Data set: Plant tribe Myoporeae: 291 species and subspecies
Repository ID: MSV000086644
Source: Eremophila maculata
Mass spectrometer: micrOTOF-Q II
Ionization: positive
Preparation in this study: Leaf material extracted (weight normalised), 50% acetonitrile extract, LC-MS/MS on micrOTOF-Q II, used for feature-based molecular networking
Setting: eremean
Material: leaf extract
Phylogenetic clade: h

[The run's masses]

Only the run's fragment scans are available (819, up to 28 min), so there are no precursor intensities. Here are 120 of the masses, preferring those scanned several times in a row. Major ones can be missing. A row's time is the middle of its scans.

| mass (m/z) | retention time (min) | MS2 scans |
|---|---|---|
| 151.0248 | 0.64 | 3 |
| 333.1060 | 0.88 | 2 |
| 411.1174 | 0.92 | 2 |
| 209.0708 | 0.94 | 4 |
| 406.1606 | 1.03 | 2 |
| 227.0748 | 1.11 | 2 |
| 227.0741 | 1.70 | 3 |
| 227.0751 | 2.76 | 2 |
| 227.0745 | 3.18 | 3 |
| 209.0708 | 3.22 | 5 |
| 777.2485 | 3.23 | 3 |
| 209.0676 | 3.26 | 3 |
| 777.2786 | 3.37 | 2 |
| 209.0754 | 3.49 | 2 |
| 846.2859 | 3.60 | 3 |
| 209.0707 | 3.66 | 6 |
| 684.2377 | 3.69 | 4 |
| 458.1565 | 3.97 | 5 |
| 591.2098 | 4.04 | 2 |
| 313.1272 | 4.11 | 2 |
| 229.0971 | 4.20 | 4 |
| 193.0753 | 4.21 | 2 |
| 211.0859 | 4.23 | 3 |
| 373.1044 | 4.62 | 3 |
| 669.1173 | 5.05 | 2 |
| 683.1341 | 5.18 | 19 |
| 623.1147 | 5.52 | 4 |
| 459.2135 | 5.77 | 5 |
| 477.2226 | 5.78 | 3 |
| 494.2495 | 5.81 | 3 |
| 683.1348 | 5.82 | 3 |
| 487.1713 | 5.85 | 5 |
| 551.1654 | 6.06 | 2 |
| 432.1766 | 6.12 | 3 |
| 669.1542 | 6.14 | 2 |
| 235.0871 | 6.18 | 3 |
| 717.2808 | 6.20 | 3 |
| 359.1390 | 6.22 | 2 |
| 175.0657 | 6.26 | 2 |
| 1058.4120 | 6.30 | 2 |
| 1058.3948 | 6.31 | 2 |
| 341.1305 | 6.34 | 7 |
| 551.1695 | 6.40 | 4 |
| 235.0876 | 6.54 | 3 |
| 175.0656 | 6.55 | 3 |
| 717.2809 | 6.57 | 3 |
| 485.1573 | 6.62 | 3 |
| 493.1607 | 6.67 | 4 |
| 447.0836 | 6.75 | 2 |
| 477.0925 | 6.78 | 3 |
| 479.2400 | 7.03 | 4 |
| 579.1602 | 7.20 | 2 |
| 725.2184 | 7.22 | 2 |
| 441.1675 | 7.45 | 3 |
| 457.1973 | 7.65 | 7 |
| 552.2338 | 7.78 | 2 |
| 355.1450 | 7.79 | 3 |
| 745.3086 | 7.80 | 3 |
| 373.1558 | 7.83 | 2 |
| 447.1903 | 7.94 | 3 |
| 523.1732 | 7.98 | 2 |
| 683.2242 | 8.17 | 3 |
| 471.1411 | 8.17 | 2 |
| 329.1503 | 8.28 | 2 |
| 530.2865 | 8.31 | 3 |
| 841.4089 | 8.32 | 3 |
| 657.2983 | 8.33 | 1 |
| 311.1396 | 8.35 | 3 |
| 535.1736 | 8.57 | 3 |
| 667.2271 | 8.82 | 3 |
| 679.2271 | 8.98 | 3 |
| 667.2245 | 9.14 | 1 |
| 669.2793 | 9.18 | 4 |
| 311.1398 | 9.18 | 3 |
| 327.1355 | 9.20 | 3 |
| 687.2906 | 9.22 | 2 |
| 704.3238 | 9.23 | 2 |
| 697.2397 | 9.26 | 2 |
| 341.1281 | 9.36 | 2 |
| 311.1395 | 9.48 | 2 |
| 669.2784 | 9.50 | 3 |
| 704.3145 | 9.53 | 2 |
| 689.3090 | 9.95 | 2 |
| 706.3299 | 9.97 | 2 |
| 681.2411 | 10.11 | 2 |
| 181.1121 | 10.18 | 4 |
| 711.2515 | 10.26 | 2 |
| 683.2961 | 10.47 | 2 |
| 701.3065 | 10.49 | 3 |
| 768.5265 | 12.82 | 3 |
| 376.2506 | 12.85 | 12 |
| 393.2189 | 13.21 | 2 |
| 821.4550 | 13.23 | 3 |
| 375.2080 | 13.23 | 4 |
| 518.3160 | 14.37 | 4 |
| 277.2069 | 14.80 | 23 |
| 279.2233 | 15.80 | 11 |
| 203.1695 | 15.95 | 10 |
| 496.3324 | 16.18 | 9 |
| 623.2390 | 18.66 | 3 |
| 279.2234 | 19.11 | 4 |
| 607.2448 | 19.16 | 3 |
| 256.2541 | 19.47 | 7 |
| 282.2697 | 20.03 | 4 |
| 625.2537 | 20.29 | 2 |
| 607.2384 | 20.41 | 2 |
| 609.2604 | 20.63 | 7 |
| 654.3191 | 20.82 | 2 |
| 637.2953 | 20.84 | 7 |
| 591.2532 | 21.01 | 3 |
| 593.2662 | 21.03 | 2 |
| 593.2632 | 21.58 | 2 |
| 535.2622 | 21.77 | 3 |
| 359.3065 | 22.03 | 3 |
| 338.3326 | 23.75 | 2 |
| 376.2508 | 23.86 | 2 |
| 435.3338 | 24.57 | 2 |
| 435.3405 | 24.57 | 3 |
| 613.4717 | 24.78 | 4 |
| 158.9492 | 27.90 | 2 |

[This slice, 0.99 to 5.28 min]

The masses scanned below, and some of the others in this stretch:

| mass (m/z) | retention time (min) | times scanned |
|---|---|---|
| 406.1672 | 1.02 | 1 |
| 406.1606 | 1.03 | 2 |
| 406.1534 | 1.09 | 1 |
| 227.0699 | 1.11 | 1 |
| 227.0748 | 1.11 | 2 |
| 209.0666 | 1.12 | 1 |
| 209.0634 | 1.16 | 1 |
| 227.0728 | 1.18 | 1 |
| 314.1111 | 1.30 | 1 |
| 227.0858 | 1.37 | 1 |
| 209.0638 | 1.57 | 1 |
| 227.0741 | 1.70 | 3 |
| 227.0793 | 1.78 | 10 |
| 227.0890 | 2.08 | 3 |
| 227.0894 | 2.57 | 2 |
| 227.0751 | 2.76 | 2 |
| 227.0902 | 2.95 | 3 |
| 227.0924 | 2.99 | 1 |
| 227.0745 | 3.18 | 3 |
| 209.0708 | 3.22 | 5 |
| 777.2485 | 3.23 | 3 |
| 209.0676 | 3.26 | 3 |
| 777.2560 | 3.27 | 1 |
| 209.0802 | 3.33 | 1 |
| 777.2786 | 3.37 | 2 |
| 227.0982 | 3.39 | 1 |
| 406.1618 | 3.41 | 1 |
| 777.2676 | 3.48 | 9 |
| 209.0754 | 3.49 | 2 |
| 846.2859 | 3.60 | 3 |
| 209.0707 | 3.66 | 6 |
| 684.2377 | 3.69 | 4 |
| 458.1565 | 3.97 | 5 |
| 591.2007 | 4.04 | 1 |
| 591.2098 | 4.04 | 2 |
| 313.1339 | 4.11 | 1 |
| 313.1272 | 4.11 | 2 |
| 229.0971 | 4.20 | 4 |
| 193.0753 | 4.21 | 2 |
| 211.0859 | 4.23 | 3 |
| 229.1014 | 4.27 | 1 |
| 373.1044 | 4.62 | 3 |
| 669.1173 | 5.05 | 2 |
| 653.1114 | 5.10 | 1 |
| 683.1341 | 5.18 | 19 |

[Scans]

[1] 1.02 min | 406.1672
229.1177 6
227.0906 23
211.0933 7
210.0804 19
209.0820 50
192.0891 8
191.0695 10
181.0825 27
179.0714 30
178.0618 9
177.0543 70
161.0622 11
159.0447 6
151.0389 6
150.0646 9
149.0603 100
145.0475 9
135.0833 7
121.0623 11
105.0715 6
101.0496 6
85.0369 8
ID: [M+NH4]+ of C17H24O10; probably Geniposide, COC(=O)C1=COC(OC2OC(CO)C(O)C(O)C2O)C2C(CO)=CCC12 or a near isomer.
Candidates for C17H24O10 [M+NH4]+, with the chance of each: Geniposide, COC(=O)C1=COC(OC2OC(CO)C(O)C(O)C2O)C2C(CO)=CCC12: 35%; 7,8-Dehydropenstemonoside, COC(=O)C1=COC(OC2OC(CO)C(O)C(O)C2O)C2C(C)=CC(O)C12: 6%; something else: 59%
Fragment ions: 105.0715 = C8H9+; 145.0475 = C6H9O4+; 149.0603 = C9H9O2+; 151.0389 = C8H7O3+; 159.0447 = C10H7O2+; 177.0543 = C10H9O3+; 179.0714 = C10H11O3+; 191.0695 = C11H11O3+; 209.0820 = C11H13O4+; 227.0906 = C11H15O5+

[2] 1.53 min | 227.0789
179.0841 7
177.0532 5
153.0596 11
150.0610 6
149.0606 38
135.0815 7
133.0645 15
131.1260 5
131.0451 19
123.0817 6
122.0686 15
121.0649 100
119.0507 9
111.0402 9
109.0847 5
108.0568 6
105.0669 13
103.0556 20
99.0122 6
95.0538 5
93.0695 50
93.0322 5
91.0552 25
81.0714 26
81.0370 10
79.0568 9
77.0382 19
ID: Tentatively Tryptophan, NC(Cc1c[nH]c2ccccc12)C(=O)O (C11H12N2O2, [M+Na]+). Class: Indoles and derivatives. Another ion of the same compound would help confirm this.
Fragment ions: 77.0382 = C6H5+; 81.0714 = C6H9+; 91.0552 = C7H7+; 93.0695 = C7H9+; 103.0556 = C8H7+; 111.0402 = C4H8NaO2+; 119.0507 = C8H7O+; 121.0649 = C8H9O+; 123.0817 = C8H11O+; 131.0451 = C7H8NaO+; 133.0645 = C9H9O+; 135.0815 = C9H11O+; 149.0606 = C9H9O2+

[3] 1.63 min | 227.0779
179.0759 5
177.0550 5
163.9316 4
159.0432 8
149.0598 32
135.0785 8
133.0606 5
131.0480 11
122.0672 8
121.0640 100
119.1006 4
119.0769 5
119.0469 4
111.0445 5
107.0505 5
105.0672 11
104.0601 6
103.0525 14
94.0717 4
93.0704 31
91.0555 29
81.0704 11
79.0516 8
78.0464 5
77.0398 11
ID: Tentatively Tryptophan, NC(Cc1c[nH]c2ccccc12)C(=O)O (C11H12N2O2, [M+Na]+). Another ion of the same compound would help confirm this.
Fragment ions: 77.0398 = C6H5+; 81.0704 = C6H9+; 91.0555 = C7H7+; 93.0704 = C7H9+; 107.0505 = C7H7O+; 111.0445 = C6H7O2+; 133.0606 = C7H10NaO+; 149.0598 = C9H9O2+

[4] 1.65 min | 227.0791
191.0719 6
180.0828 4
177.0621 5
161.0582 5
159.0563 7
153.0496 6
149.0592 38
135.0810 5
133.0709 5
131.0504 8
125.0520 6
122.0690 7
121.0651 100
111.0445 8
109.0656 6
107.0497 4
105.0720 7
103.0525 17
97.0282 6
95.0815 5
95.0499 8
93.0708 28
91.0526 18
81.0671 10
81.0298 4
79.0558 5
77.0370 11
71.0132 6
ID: Tentatively Tryptophan, NC(Cc1c[nH]c2ccccc12)C(=O)O (C11H12N2O2, [M+Na]+). Another ion of the same compound would help confirm this.
Fragment ions: 71.0132 = C3H3O2+; 79.0558 = C6H7+; 81.0298 = C3H6NaO+; 93.0708 = C7H9+; 95.0499 = C6H7O+; 97.0282 = C5H5O2+; 107.0497 = C7H7O+; 109.0656 = C7H9O+; 111.0445 = C6H7O2+; 121.0651 = C8H9O+; 131.0504 = C9H7O+; 135.0810 = C9H11O+; 149.0592 = C9H9O2+; 159.0563 = C9H7N2O+; 177.0621 = C7H10N2NaO2+

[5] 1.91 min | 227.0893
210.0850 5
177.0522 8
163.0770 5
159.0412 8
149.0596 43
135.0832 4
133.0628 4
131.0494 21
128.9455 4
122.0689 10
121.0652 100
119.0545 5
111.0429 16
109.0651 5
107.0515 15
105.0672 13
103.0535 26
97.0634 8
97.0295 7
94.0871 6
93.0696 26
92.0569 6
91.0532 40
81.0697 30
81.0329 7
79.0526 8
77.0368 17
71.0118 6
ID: Tentative composition C11H15O5+. This scan alone may not settle the call.
Candidates for C11H14O5 [M+H]+, with the chance of each: Genipin, COC(=O)C1=COC(O)C2C(CO)=CCC12: 42%; Verbenalol, COC(=O)C1=COC(O)C2C(C)CC(=O)C12: 7%; something else: 51%
Fragment ions: 71.0118 = C3H3O2+; 77.0368 = C6H5+; 79.0526 = C6H7+; 81.0329 = C5H5O+; 81.0697 = C6H9+; 91.0532 = C7H7+; 93.0696 = C7H9+; 97.0295 = C5H5O2+; 97.0634 = C6H9O+; 103.0535 = C8H7+; 109.0651 = C7H9O+; 111.0429 = C6H7O2+; 121.0652 = C8H9O+; 131.0494 = C9H7O+; 133.0628 = C9H9O+; 149.0596 = C9H9O2+; 163.0770 = C10H11O2+

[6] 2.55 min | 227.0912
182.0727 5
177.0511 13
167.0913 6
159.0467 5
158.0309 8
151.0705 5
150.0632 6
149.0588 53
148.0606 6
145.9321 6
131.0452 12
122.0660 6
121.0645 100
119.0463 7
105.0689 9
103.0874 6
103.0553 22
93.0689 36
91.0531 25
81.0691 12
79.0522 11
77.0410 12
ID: Tentatively Genipin, COC(=O)C1=COC(O)C2C(CO)=CCC12 or a related isomer (C11H14O5, [M+H]+).
Candidates for C11H14O5 [M+H]+, with the chance of each: Genipin, COC(=O)C1=COC(O)C2C(CO)=CCC12: 33%; Verbenalol, COC(=O)C1=COC(O)C2C(C)CC(=O)C12: 11%; COC1OC=C(C(=O)O)C2CC=C(CO)C12: 3%; something else: 53%
Fragment ions: 81.0691 = C6H9+; 91.0531 = C7H7+; 93.0689 = C7H9+; 103.0553 = C8H7+; 105.0689 = C8H9+; 121.0645 = C8H9O+; 149.0588 = C9H9O2+

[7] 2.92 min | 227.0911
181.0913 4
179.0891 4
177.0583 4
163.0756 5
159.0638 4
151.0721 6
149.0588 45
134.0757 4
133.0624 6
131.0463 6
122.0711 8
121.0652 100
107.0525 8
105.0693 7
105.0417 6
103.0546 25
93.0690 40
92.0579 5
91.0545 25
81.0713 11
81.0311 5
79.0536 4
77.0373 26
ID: Tentatively Genipin, COC(=O)C1=COC(O)C2C(CO)=CCC12 or a related isomer (C11H14O5, [M+H]+). Class: Prenol lipids.
Candidates for C11H14O5 [M+H]+, with the chance of each: Genipin, COC(=O)C1=COC(O)C2C(CO)=CCC12: 33%; Verbenalol, COC(=O)C1=COC(O)C2C(C)CC(=O)C12: 11%; COC1OC=C(C(=O)O)C2CC=C(CO)C12: 3%; something else: 53%
Fragment ions: 77.0373 = C6H5+; 79.0536 = C6H7+; 81.0713 = C6H9+; 91.0545 = C7H7+; 93.0690 = C7H9+; 103.0546 = C8H7+; 105.0693 = C8H9+; 121.0652 = C8H9O+; 149.0588 = C9H9O2+; 163.0756 = C10H11O2+

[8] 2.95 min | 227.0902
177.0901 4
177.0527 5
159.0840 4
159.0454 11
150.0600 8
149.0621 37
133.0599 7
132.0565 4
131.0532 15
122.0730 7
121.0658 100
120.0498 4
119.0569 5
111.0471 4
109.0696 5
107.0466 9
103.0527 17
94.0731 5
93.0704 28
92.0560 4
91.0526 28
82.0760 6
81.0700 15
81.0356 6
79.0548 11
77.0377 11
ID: Tentatively Genipin, COC(=O)C1=COC(O)C2C(CO)=CCC12 (C11H14O5, [M+H]+). This scan alone may not settle the call.
Candidates for C11H14O5 [M+H]+, with the chance of each: Genipin, COC(=O)C1=COC(O)C2C(CO)=CCC12: 62%; Verbenalol, COC(=O)C1=COC(O)C2C(C)CC(=O)C12: 10%; COC1OC=C(C(=O)O)C2CC=C(CO)C12: 3%; something else: 25%
Fragment ions: 77.0377 = C6H5+; 79.0548 = C6H7+; 81.0700 = C6H9+; 91.0526 = C7H7+; 93.0704 = C7H9+; 103.0527 = C8H7+; 121.0658 = C8H9O+; 159.0454 = C10H7O2+; 177.0527 = C10H9O3+

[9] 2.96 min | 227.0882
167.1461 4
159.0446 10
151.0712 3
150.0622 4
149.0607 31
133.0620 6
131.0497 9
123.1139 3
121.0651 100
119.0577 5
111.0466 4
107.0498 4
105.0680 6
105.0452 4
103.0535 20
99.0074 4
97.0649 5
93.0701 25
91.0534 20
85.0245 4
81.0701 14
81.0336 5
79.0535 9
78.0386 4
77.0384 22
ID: Tentatively Genipin, COC(=O)C1=COC(O)C2C(CO)=CCC12 (C11H14O5, [M+H]+). This scan alone may not settle the call.
Candidates for C11H14O5 [M+H]+, with the chance of each: Genipin, COC(=O)C1=COC(O)C2C(CO)=CCC12: 57%; Verbenalol, COC(=O)C1=COC(O)C2C(C)CC(=O)C12: 9%; COC1OC=C(C(=O)O)C2CC=C(CO)C12: 3%; something else: 31%
Fragment ions: 77.0384 = C6H5+; 79.0535 = C6H7+; 81.0336 = C5H5O+; 81.0701 = C6H9+; 91.0534 = C7H7+; 93.0701 = C7H9+; 97.0649 = C6H9O+; 103.0535 = C8H7+; 105.0680 = C8H9+; 107.0498 = C7H7O+; 121.0651 = C8H9O+; 131.0497 = C9H7O+; 149.0607 = C9H9O2+; 159.0446 = C10H7O2+

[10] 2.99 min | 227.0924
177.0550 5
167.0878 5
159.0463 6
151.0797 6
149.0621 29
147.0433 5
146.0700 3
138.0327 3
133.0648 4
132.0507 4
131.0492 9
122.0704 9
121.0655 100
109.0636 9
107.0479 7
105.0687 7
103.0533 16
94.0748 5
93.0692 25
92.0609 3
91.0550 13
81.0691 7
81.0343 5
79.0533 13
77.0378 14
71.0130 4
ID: Tentatively Genipin, COC(=O)C1=COC(O)C2C(CO)=CCC12 or a related isomer (C11H14O5, [M+H]+).
Candidates for C11H14O5 [M+H]+, with the chance of each: Genipin, COC(=O)C1=COC(O)C2C(CO)=CCC12: 33%; Verbenalol, COC(=O)C1=COC(O)C2C(C)CC(=O)C12: 11%; COC1OC=C(C(=O)O)C2CC=C(CO)C12: 3%; something else: 53%
Fragment ions: 71.0130 = C3H3O2+; 77.0378 = C6H5+; 79.0533 = C6H7+; 81.0343 = C5H5O+; 81.0691 = C6H9+; 91.0550 = C7H7+; 93.0692 = C7H9+; 103.0533 = C8H7+; 105.0687 = C8H9+; 107.0479 = C7H7O+; 109.0636 = C7H9O+; 121.0655 = C8H9O+; 131.0492 = C9H7O+; 147.0433 = C9H7O2+; 177.0550 = C10H9O3+

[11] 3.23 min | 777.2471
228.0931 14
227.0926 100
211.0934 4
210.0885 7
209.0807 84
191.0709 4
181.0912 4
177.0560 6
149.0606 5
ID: Tentative composition C33H45O21+.
Fragment ions: 149.0606 = C9H9O2+; 177.0560 = C10H9O3+; 191.0709 = C11H11O3+; 209.0807 = C11H13O4+; 227.0926 = C11H15O5+

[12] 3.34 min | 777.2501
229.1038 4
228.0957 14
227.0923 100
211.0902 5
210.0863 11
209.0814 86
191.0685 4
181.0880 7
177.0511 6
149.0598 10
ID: Tentative composition C33H45O21+.
Fragment ions: 149.0598 = C9H9O2+; 209.0814 = C11H13O4+; 227.0923 = C11H15O5+

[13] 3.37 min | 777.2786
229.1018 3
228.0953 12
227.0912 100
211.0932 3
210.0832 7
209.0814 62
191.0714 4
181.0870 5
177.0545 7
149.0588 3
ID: Tentative composition C34H49O20+. Another ion of the same compound would help confirm this.
Fragment ions: 177.0545 = C10H9O3+; 181.0870 = C10H13O3+; 209.0814 = C11H13O4+; 227.0912 = C11H15O5+

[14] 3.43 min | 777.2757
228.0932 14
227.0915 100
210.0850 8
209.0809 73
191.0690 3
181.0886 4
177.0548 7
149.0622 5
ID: Tentative composition C34H49O20+. Another ion of the same compound would help confirm this.
Fragment ions: 177.0548 = C10H9O3+; 209.0809 = C11H13O4+; 227.0915 = C11H15O5+

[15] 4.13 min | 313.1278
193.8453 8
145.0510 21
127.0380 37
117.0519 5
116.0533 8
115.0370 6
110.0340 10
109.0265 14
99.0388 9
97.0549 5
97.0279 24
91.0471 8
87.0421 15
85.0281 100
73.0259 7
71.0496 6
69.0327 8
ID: Tentative composition C15H21O7+.
Fragment ions: 69.0327 = C4H5O+; 71.0496 = C4H7O+; 85.0281 = C4H5O2+; 87.0421 = C4H7O2+; 97.0279 = C5H5O2+; 109.0265 = C6H5O2+; 115.0370 = C5H7O3+; 127.0380 = C6H7O3+; 145.0510 = C6H9O4+

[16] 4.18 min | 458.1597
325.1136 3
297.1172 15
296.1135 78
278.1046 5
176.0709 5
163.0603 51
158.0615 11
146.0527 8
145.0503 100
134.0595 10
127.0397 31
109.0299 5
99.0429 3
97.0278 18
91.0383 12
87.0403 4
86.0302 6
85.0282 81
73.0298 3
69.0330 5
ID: Tentative composition C20H28NO11+. This scan alone may not settle the call.
Candidates for C20H27NO11 [M+H]+, with the chance of each: amygdalin, N#CC(OC1OC(COC2OC(CO)C(O)C(O)C2O)C(O)C(O)C1O)c1ccccc1: 10%; something else: 90%
Fragment ions: 69.0330 = C4H5O+; 85.0282 = C4H5O2+; 91.0383 = C3H7O3+; 97.0278 = C5H5O2+; 109.0299 = C6H5O2+; 127.0397 = C6H7O3+; 134.0595 = C8H8NO+; 145.0503 = C6H9O4+; 158.0615 = C10H8NO+; 163.0603 = C6H11O5+; 176.0709 = C10H10NO2+; 278.1046 = C14H16NO5+; 296.1135 = C14H18NO6+

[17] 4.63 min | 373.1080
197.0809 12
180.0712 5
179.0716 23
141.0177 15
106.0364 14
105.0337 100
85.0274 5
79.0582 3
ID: Tentative composition C16H21O10+. This scan alone may not settle the call.
Fragment ions: 85.0274 = C4H5O2+; 105.0337 = C7H5O+; 141.0177 = C6H5O4+; 179.0716 = C10H11O3+; 197.0809 = C10H13O4+

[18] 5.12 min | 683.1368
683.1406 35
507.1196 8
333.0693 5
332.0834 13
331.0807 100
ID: Tentative composition C29H31O19+. This scan alone may not settle the call.
Fragment ions: 331.0807 = C17H15O7+; 683.1406 = precursor

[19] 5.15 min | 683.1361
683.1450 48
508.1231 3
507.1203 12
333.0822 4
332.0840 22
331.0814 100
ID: Tentative composition C29H31O19+. This scan alone may not settle the call.
Fragment ions: 331.0814 = C17H15O7+; 683.1450 = precursor

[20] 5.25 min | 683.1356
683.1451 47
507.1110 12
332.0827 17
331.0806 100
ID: Tentative composition C29H31O19+. This scan alone may not settle the call.
Fragment ions: 331.0806 = C17H15O7+; 507.1110 = C23H23O13+; 683.1451 = precursor

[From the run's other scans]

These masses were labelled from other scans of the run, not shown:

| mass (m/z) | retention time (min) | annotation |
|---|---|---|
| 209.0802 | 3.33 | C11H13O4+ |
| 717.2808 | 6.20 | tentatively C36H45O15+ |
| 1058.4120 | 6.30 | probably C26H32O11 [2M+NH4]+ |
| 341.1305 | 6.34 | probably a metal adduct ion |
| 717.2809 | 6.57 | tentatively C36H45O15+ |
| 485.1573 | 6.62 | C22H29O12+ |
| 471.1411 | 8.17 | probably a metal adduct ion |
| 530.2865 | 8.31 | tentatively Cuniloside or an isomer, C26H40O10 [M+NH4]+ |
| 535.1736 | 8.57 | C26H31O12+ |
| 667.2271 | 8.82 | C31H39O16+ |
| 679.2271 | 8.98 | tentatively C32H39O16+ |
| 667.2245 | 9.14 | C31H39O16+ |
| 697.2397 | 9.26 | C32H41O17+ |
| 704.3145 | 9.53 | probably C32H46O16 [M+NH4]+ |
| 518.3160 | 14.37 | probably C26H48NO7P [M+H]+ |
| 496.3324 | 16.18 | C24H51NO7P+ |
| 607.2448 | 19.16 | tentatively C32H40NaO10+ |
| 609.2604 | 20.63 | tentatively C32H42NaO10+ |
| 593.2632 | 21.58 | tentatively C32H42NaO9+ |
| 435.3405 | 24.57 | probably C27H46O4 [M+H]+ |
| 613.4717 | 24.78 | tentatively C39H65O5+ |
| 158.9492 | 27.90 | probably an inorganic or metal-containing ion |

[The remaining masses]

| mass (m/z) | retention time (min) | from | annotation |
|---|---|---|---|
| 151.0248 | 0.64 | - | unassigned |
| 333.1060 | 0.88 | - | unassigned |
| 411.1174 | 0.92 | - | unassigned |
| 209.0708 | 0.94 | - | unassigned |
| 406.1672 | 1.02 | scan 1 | likely Geniposide or an isomer, C17H24O10 [M+NH4]+ |
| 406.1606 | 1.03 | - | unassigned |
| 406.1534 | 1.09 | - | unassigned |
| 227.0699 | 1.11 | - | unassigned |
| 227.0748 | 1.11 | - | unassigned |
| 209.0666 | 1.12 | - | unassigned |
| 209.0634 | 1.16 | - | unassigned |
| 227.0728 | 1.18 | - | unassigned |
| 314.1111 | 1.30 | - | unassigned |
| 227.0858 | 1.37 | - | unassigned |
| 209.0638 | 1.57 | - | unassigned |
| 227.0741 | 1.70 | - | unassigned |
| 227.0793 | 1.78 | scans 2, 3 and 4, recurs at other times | tentatively Tryptophan, C11H12N2O2 [M+Na]+ (perhaps background, or a peak's tail) |
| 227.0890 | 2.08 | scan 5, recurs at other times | tentatively C11H15O5+ (perhaps background, or a peak's tail) |
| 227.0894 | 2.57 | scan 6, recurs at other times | tentatively Genipin or an isomer, C11H14O5 [M+H]+ (perhaps background, or a peak's tail) |
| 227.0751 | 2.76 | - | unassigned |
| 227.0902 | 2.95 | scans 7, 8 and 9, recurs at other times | tentatively Genipin or an isomer, C11H14O5 [M+H]+ (perhaps background, or a peak's tail) |
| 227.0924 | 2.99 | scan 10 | tentatively Genipin or an isomer, C11H14O5 [M+H]+ |
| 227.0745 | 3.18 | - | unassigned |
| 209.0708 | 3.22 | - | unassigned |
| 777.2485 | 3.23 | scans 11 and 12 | tentatively C33H45O21+ |
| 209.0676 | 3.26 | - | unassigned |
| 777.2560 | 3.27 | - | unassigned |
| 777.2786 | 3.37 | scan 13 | tentatively C34H49O20+ |
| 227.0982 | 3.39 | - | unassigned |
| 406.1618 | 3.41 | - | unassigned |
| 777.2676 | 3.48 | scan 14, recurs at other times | tentatively C34H49O20+ (perhaps background, or a peak's tail) |
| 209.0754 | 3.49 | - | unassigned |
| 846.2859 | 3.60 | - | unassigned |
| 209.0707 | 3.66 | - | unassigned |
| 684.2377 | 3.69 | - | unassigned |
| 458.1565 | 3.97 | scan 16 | tentatively C20H28NO11+ |
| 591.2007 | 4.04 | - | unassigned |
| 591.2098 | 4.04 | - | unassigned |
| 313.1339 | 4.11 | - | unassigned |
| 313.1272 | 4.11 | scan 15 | tentatively C15H21O7+ |
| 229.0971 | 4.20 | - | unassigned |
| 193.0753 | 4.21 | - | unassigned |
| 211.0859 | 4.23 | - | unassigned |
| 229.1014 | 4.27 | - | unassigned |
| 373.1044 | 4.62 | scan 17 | tentatively C16H21O10+ |
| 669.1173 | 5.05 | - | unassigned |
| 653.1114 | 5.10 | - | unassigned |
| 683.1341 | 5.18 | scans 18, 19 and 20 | tentatively C29H31O19+ |
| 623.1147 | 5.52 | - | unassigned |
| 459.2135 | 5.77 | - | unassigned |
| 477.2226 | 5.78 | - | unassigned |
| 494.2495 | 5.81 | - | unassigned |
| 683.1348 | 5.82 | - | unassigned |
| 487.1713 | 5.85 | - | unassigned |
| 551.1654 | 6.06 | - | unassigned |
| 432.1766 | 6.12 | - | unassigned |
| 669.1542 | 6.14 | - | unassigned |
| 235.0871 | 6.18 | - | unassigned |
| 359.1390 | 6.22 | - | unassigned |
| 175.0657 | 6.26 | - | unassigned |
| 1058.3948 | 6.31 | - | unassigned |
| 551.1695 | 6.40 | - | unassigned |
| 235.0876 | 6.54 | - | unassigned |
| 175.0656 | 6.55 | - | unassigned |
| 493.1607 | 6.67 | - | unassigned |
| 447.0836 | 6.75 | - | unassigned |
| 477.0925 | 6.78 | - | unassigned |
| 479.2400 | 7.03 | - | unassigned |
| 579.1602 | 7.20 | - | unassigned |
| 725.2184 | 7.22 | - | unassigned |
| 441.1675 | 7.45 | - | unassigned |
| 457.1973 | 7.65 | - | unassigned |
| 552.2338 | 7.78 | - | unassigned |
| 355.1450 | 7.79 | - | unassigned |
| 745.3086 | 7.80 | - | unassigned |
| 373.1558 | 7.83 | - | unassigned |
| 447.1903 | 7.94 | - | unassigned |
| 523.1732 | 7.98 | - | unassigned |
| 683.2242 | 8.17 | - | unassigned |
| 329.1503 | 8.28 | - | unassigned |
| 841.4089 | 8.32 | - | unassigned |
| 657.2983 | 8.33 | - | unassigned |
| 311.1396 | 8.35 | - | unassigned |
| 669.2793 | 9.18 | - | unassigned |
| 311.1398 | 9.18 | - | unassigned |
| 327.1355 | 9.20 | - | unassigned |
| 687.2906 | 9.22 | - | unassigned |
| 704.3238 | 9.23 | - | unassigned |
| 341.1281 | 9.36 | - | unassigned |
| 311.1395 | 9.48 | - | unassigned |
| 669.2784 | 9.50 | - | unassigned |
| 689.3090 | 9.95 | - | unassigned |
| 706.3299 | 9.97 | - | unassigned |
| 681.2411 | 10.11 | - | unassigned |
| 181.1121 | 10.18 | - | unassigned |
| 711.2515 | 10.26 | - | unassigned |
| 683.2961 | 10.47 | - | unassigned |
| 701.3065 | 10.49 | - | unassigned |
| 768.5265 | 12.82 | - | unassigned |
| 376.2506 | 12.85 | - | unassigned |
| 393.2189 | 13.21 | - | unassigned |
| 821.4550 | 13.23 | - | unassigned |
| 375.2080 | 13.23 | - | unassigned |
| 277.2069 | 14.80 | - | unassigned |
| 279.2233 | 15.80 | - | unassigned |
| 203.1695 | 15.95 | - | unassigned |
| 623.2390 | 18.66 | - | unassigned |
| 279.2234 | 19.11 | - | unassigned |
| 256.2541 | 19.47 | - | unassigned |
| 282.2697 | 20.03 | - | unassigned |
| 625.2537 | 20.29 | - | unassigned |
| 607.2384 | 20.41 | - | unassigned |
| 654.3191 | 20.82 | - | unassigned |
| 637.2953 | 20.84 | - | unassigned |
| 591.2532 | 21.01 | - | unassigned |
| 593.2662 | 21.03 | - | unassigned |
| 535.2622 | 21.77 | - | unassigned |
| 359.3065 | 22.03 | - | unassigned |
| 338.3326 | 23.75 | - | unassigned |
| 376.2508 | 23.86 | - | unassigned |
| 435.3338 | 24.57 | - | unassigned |